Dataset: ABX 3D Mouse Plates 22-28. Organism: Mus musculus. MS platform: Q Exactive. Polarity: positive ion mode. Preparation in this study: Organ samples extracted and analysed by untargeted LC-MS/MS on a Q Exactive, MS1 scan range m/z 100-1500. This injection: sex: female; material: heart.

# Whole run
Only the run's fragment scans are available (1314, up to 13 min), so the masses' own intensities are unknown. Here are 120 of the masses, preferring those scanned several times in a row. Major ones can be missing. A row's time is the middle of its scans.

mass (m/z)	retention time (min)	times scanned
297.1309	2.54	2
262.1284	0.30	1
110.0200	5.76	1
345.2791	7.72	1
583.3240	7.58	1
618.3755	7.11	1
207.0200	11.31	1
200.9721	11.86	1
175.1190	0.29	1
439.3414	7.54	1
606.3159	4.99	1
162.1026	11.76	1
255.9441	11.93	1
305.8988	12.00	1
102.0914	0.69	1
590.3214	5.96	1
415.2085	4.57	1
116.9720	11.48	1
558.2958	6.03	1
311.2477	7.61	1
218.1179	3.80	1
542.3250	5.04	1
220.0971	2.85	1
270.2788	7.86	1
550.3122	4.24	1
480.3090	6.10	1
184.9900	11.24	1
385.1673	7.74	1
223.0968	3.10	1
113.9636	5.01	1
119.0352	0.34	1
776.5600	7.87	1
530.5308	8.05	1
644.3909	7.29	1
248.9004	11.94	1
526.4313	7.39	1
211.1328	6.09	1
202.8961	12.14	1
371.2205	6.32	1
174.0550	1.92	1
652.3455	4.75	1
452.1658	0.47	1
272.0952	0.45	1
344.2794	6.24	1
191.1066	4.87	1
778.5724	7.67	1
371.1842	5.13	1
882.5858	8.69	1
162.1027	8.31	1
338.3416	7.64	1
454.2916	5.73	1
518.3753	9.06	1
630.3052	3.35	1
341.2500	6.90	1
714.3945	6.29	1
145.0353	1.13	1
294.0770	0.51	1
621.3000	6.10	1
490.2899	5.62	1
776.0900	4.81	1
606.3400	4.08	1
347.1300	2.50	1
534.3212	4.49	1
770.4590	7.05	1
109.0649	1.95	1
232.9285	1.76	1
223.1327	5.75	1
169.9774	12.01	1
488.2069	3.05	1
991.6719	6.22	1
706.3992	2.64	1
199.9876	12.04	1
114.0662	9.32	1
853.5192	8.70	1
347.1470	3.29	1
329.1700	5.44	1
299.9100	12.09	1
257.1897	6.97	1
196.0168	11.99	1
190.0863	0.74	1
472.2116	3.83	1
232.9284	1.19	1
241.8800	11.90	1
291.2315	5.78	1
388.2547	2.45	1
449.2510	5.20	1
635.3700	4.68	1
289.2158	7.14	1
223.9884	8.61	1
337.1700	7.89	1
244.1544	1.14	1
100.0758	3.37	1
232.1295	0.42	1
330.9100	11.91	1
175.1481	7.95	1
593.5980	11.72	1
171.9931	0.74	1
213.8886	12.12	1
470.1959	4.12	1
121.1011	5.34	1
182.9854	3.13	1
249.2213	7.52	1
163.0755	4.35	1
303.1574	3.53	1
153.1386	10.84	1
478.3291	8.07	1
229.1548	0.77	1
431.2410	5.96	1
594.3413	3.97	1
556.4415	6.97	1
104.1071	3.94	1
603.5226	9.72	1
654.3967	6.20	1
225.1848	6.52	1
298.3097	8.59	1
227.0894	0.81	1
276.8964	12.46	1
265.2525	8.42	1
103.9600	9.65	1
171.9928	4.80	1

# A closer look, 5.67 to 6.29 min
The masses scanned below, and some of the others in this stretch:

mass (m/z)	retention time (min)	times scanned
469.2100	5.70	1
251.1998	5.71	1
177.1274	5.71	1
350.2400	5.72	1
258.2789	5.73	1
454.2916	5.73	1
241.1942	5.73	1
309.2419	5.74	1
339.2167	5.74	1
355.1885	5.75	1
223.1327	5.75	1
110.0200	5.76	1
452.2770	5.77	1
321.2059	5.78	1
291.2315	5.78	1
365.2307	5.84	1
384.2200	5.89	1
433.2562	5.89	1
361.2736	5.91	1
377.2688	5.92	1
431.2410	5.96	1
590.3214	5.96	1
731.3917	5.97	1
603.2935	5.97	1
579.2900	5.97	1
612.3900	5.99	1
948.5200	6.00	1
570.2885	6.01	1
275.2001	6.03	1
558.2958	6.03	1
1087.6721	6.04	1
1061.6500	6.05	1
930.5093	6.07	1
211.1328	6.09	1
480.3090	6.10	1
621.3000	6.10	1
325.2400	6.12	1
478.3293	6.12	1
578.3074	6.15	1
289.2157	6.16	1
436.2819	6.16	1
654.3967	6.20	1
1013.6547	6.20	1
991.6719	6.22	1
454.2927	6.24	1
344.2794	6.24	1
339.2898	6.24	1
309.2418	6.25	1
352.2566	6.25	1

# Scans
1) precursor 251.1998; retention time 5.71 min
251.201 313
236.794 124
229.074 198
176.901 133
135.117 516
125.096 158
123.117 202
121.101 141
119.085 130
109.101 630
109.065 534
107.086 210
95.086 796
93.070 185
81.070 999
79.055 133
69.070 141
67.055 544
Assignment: Composition C16H27O2+; not identified further. Estimated probability 1.00. Likely class: Fatty Acyls.
Peak assignments:
m/z 251.201 C16H27O2+ (precursor)
m/z 135.117 C10H15+
m/z 125.096 C8H13O+
m/z 123.117 C9H15+
m/z 121.101 C9H13+
m/z 119.085 C9H11+
m/z 109.101 C8H13+
m/z 109.065 C7H9O+
m/z 107.086 C8H11+
m/z 95.086 C7H11+
m/z 93.070 C7H9+
m/z 81.070 C6H9+
m/z 79.055 C6H7+
m/z 69.070 C5H9+
m/z 67.055 C5H7+

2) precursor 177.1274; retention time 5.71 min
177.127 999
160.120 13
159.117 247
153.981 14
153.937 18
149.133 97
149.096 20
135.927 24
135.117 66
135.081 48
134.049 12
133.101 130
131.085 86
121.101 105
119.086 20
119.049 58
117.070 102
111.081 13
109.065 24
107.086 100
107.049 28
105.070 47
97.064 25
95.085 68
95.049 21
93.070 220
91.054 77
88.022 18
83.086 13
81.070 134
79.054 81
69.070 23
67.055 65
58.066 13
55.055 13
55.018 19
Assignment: Composition C12H17O+; not identified further. Estimated probability 1.00.
Peak assignments:
m/z 177.127 C12H17O+ (precursor)
m/z 159.117 C12H15+
m/z 149.133 C11H17+
m/z 149.096 C10H13O+
m/z 135.117 C10H15+
m/z 135.081 C9H11O+
m/z 133.101 C10H13+
m/z 131.085 C10H11+
m/z 121.101 C9H13+
m/z 119.086 C9H11+
m/z 119.049 C8H7O+
m/z 117.070 C9H9+
m/z 111.081 C7H11O+
m/z 109.065 C7H9O+
m/z 107.086 C8H11+
m/z 107.049 C7H7O+
m/z 105.070 C8H9+
m/z 97.064 C6H9O+
m/z 95.085 C7H11+
m/z 95.049 C6H7O+
m/z 93.070 C7H9+
m/z 91.054 C7H7+
m/z 83.086 C6H11+
m/z 81.070 C6H9+
m/z 79.054 C6H7+
m/z 69.070 C5H9+
m/z 67.055 C5H7+
m/z 55.055 C4H7+
m/z 55.018 C3H3O+

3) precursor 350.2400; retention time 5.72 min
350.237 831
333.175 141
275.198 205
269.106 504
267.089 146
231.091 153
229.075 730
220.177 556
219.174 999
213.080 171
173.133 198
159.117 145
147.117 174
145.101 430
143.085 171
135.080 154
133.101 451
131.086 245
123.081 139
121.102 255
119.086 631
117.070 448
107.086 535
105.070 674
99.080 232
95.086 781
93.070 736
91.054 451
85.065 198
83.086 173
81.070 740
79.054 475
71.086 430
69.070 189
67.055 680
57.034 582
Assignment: Composition C21H33O4+; not identified further. The selected precursor is its M+1 isotope peak. Estimated probability 0.94.

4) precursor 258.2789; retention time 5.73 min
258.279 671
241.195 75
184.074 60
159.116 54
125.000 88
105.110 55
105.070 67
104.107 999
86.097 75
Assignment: Likely formula C16H35NO ([M+H]+, ion C16H36NO+). Estimated probability 0.83.
Peak assignments:
m/z 258.279 C16H36NO+ (precursor)
m/z 104.107 C5H14NO+
m/z 86.097 C5H12N+

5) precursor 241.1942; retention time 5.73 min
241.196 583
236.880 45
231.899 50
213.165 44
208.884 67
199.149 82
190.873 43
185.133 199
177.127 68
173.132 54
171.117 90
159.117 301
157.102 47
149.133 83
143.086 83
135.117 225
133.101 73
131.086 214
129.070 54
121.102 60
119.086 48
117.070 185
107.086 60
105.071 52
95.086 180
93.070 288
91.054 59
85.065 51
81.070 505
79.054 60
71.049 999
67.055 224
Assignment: Best ion formula, uncertain: C18H25+. Estimated probability 0.80.
Peak assignments:
m/z 241.196 C18H25+ (precursor)
m/z 213.165 C16H21+
m/z 199.149 C15H19+
m/z 185.133 C14H17+
m/z 173.132 C13H17+
m/z 171.117 C13H15+
m/z 159.117 C12H15+
m/z 157.102 C12H13+
m/z 149.133 C11H17+
m/z 143.086 C11H11+
m/z 135.117 C10H15+
m/z 133.101 C10H13+
m/z 131.086 C10H11+
m/z 129.070 C10H9+
m/z 121.102 C9H13+
m/z 119.086 C9H11+
m/z 117.070 C9H9+
m/z 107.086 C8H11+
m/z 105.071 C8H9+
m/z 95.086 C7H11+
m/z 93.070 C7H9+
m/z 91.054 C7H7+
m/z 81.070 C6H9+
m/z 79.054 C6H7+
m/z 67.055 C5H7+

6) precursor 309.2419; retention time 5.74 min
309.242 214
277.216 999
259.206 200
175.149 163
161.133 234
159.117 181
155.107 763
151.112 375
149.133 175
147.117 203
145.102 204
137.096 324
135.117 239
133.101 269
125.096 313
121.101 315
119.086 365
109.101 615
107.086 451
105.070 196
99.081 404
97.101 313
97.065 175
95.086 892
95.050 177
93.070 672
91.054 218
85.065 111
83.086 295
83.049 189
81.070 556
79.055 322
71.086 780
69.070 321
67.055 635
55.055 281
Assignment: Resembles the [M+H-H2O]+ spectrum of FA 18:1;O methyl ester (m/z 295.2632); the precursor differs by +O -H2. That gives C19H33O3+. Suggests CH2 oxidized to a carbonyl. The scaffold is a hypothesis.
Peak assignments:
m/z 309.242 C19H33O3+ (precursor)
m/z 277.216 C18H29O2+
m/z 259.206 C18H27O+
m/z 175.149 C13H19+
m/z 161.133 C12H17+
m/z 151.112 C10H15O+
m/z 149.133 C11H17+
m/z 147.117 C11H15+
m/z 137.096 C9H13O+
m/z 135.117 C10H15+
m/z 133.101 C10H13+
m/z 125.096 C8H13O+
m/z 121.101 C9H13+
m/z 119.086 C9H11+
m/z 109.101 C8H13+
m/z 107.086 C8H11+
m/z 105.070 C8H9+
m/z 99.081 C6H11O+
m/z 97.101 C7H13+
m/z 97.065 C6H9O+
m/z 95.086 C7H11+
m/z 95.050 C6H7O+
m/z 93.070 C7H9+
m/z 91.054 C7H7+
m/z 85.065 C5H9O+
m/z 83.086 C6H11+
m/z 83.049 C5H7O+
m/z 81.070 C6H9+
m/z 79.055 C6H7+
m/z 71.086 C5H11+
m/z 69.070 C5H9+
m/z 67.055 C5H7+
m/z 55.055 C4H7+

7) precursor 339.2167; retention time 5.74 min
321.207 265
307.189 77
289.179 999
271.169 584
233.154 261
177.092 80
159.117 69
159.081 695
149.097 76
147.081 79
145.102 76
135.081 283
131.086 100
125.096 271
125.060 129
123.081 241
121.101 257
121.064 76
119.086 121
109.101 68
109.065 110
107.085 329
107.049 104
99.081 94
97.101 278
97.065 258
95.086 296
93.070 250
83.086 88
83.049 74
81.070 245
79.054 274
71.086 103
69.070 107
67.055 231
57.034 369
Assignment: Composition C19H31O5+; not identified further. Estimated probability 1.00.
Peak assignments:
m/z 321.207 C19H29O4+
m/z 289.179 C18H25O3+
m/z 271.169 C18H23O2+
m/z 233.154 C15H21O2+
m/z 159.117 C12H15+
m/z 159.081 C11H11O+
m/z 149.097 C10H13O+
m/z 147.081 C10H11O+
m/z 145.102 C11H13+
m/z 135.081 C9H11O+
m/z 131.086 C10H11+
m/z 125.096 C8H13O+
m/z 125.060 C7H9O2+
m/z 123.081 C8H11O+
m/z 121.101 C9H13+
m/z 121.064 C8H9O+
m/z 119.086 C9H11+
m/z 109.101 C8H13+
m/z 109.065 C7H9O+
m/z 107.085 C8H11+
m/z 107.049 C7H7O+
m/z 99.081 C6H11O+
m/z 97.101 C7H13+
m/z 97.065 C6H9O+
m/z 95.086 C7H11+
m/z 93.070 C7H9+
m/z 83.086 C6H11+
m/z 83.049 C5H7O+
m/z 81.070 C6H9+
m/z 79.054 C6H7+
m/z 71.086 C5H11+
m/z 69.070 C5H9+
m/z 67.055 C5H7+
m/z 57.034 C3H5O+

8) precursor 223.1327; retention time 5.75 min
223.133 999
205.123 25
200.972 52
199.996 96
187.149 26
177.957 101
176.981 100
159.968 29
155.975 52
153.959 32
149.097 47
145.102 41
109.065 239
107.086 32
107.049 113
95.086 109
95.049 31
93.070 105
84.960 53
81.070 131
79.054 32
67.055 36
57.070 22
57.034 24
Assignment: Composition C13H19O3+; not identified further. Estimated probability 0.99.
Peak assignments:
m/z 223.133 C13H19O3+ (precursor)
m/z 205.123 C13H17O2+
m/z 149.097 C10H13O+
m/z 145.102 C11H13+
m/z 109.065 C7H9O+
m/z 107.086 C8H11+
m/z 107.049 C7H7O+
m/z 95.086 C7H11+
m/z 95.049 C6H7O+
m/z 93.070 C7H9+
m/z 81.070 C6H9+
m/z 79.054 C6H7+
m/z 67.055 C5H7+
m/z 57.070 C4H9+
m/z 57.034 C3H5O+
Chance of each structure for C13H18O3 [M+H]+:
Methyl 3-epi-4,5-didehydrojasmonate, CCC=CCC1C(=O)C=CC1CC(=O)OC 0.08
none of these 0.92

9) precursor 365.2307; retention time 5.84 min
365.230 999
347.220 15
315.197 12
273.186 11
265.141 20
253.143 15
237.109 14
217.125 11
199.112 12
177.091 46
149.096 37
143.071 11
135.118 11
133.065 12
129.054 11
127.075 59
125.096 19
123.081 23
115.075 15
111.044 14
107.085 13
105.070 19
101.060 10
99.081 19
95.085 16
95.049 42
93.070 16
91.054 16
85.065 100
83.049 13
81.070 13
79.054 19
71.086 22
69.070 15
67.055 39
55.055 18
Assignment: Best ion formula, uncertain: C21H33O5+. This ion alone may not settle the call. Estimated probability 0.73.
Peak assignments:
m/z 365.230 C21H33O5+ (precursor)
m/z 315.197 C20H27O3+
m/z 253.143 C14H21O4+
m/z 199.112 C14H15O+
m/z 177.091 C11H13O2+
m/z 149.096 C10H13O+
m/z 143.071 C7H11O3+
m/z 135.118 C10H15+
m/z 133.065 C9H9O+
m/z 129.054 C6H9O3+
m/z 127.075 C7H11O2+
m/z 125.096 C8H13O+
m/z 123.081 C8H11O+
m/z 115.075 C6H11O2+
m/z 111.044 C6H7O2+
m/z 107.085 C8H11+
m/z 105.070 C8H9+
m/z 101.060 C5H9O2+
m/z 99.081 C6H11O+
m/z 95.085 C7H11+
m/z 95.049 C6H7O+
m/z 93.070 C7H9+
m/z 91.054 C7H7+
m/z 85.065 C5H9O+
m/z 83.049 C5H7O+
m/z 81.070 C6H9+
m/z 79.054 C6H7+
m/z 71.086 C5H11+
m/z 69.070 C5H9+
m/z 67.055 C5H7+
m/z 55.055 C4H7+

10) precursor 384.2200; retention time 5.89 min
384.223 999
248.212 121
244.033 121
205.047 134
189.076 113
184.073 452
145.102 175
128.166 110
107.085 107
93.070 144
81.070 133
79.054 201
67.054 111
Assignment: Low-mass fragments fit 107.085 C8H11+, 93.070 C7H9+, 81.070 C6H9+, 79.054 C6H7+, 67.054 C5H7+.

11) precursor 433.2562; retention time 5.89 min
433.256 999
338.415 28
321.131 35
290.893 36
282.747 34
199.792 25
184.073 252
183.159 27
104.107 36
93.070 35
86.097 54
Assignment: Low-mass fragments fit 104.107 C5H14NO+, 93.070 C7H9+, 86.097 C5H12N+.

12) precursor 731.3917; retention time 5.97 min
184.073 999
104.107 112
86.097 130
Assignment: Low-mass fragments fit 104.107 C5H14NO+, 86.097 C5H12N+.

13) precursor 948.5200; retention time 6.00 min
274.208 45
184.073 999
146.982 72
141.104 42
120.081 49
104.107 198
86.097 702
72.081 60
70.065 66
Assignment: Low-mass fragments fit 104.107 C5H14NO+, 86.097 C5H12N+, 72.081 C4H10N+, 70.065 C4H8N+. Commonly read as 104.107 (choline), though other structures fit.

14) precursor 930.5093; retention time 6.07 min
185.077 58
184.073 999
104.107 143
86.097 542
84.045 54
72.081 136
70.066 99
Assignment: Low-mass fragments fit 104.107 C5H14NO+, 86.097 C5H12N+, 84.045 C4H6NO+, 72.081 C4H10N+, 70.066 C4H8N+.

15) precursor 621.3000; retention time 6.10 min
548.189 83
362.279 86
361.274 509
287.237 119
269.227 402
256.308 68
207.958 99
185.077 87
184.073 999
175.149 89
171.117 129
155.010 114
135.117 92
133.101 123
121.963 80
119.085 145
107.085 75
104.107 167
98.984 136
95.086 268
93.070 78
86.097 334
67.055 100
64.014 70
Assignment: Low-mass fragments fit 171.117 C13H15+, 135.117 C10H15+, 133.101 C10H13+, 119.085 C9H11+, 107.085 C8H11+, 104.107 C5H14NO+, 95.086 C7H11+, 93.070 C7H9+, 86.097 C5H12N+, 67.055 C5H7+. Commonly read as 104.107 (choline), though other structures fit.

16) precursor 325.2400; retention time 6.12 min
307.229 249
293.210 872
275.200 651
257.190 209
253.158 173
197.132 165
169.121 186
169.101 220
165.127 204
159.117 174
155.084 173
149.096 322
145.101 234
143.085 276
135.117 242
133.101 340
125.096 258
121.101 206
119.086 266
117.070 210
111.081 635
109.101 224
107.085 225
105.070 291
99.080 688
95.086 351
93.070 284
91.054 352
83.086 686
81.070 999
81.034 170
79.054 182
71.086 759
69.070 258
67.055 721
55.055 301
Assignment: Neutral losses: H2O to 307.229. Low-mass fragments fit 135.117 C10H15+, 133.101 C10H13+, 125.096 C8H13O+, 121.101 C9H13+, 119.086 C9H11+, 117.070 C9H9+, 111.081 C7H11O+, 109.101 C8H13+, 107.085 C8H11+, 105.070 C8H9+, 99.080 C6H11O+, 95.086 C7H11+, 93.070 C7H9+, 91.054 C7H7+, 83.086 C6H11+, 81.070 C6H9+, 81.034 C5H5O+, 79.054 C6H7+, 71.086 C5H11+, 69.070 C5H9+, 67.055 C5H7+, 55.055 C4H7+. Commonly read as 91.054 (benzyl or tropylium), though other structures fit.

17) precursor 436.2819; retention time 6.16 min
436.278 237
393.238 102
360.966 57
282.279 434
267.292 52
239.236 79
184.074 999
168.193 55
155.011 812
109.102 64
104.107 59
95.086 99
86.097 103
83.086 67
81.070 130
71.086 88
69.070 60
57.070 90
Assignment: A weak lead: LPE 16:0, C21H44NO7P, [M+H-H2O]+. Estimated probability 0.66.
Peak assignments:
m/z 436.278 C21H43NO6P+ (precursor)
m/z 282.279 C18H36NO+
m/z 239.236 C16H31O+
m/z 184.074 C5H15NO4P+
m/z 155.011 C3H8O5P+
m/z 109.102 C8H13+
m/z 104.107 C5H14NO+
m/z 95.086 C7H11+
m/z 86.097 C5H12N+
m/z 83.086 C6H11+
m/z 81.070 C6H9+
m/z 71.086 C5H11+
m/z 69.070 C5H9+
m/z 57.070 C4H9+

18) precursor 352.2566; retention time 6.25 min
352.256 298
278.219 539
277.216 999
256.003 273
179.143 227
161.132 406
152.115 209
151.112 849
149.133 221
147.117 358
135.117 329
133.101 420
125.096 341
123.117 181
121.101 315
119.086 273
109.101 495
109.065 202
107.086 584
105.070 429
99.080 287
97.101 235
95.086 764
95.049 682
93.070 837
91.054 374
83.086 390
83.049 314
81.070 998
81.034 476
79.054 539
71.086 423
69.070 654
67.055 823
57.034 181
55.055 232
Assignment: Low-mass fragments fit 151.112 C10H15O+, 149.133 C11H17+, 147.117 C11H15+, 135.117 C10H15+, 133.101 C10H13+, 125.096 C8H13O+, 123.117 C9H15+, 121.101 C9H13+, 119.086 C9H11+, 109.101 C8H13+, 109.065 C7H9O+, 107.086 C8H11+, 105.070 C8H9+, 99.080 C6H11O+, 97.101 C7H13+, 95.086 C7H11+, 95.049 C6H7O+, 93.070 C7H9+, 91.054 C7H7+, 83.086 C6H11+, 83.049 C5H7O+, 81.070 C6H9+, 81.034 C5H5O+, 79.054 C6H7+, 71.086 C5H11+, 69.070 C5H9+, 67.055 C5H7+, 57.034 C3H5O+, 55.055 C4H7+. Commonly read as 91.054 (benzyl or tropylium), though other structures fit.

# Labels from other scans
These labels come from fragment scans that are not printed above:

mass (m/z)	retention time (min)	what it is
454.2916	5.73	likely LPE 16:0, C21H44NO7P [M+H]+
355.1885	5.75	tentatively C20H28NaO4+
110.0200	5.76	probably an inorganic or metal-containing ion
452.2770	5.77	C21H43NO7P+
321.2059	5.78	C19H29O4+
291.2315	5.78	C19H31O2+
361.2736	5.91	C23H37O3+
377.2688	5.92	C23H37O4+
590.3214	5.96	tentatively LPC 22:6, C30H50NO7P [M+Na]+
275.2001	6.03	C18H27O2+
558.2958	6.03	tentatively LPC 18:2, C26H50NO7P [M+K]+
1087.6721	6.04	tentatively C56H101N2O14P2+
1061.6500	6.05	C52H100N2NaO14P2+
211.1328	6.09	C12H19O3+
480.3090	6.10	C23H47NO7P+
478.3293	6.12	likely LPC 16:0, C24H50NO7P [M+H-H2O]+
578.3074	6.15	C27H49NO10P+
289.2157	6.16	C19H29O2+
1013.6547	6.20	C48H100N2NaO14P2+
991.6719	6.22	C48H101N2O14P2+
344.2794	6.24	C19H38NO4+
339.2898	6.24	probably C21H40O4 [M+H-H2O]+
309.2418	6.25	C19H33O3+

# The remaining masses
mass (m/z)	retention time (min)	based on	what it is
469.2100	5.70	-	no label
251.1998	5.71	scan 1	C16H27O2+
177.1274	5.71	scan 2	C12H17O+
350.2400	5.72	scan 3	perhaps an isotope peak of C21H33O4+
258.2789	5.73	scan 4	probably C16H35NO [M+H]+
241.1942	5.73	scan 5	tentatively C18H25+
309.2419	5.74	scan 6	C19H33O3+
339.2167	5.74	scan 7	C19H31O5+
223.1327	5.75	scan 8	C13H19O3+
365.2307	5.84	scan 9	tentatively C21H33O5+
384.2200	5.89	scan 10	no label
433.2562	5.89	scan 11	no label
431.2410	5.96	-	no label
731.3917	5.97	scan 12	no label
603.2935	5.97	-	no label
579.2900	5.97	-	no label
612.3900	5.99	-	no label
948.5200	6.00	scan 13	no label
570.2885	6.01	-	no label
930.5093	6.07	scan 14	no label
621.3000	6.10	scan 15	no label
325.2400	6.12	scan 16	no label
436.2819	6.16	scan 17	tentatively LPE 16:0, C21H44NO7P [M+H-H2O]+
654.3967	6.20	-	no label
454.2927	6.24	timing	probably [M+H]+ of the molecule that gives 436.2819 (tentatively LPE 16:0)
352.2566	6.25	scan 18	no label

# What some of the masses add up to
- At 6.16 min, 2 masses probably come from one molecule, tentatively LPE 16:0 (C21H44NO7P): 436.2819 [M+H-H2O]+ and 454.2927 [M+H]+.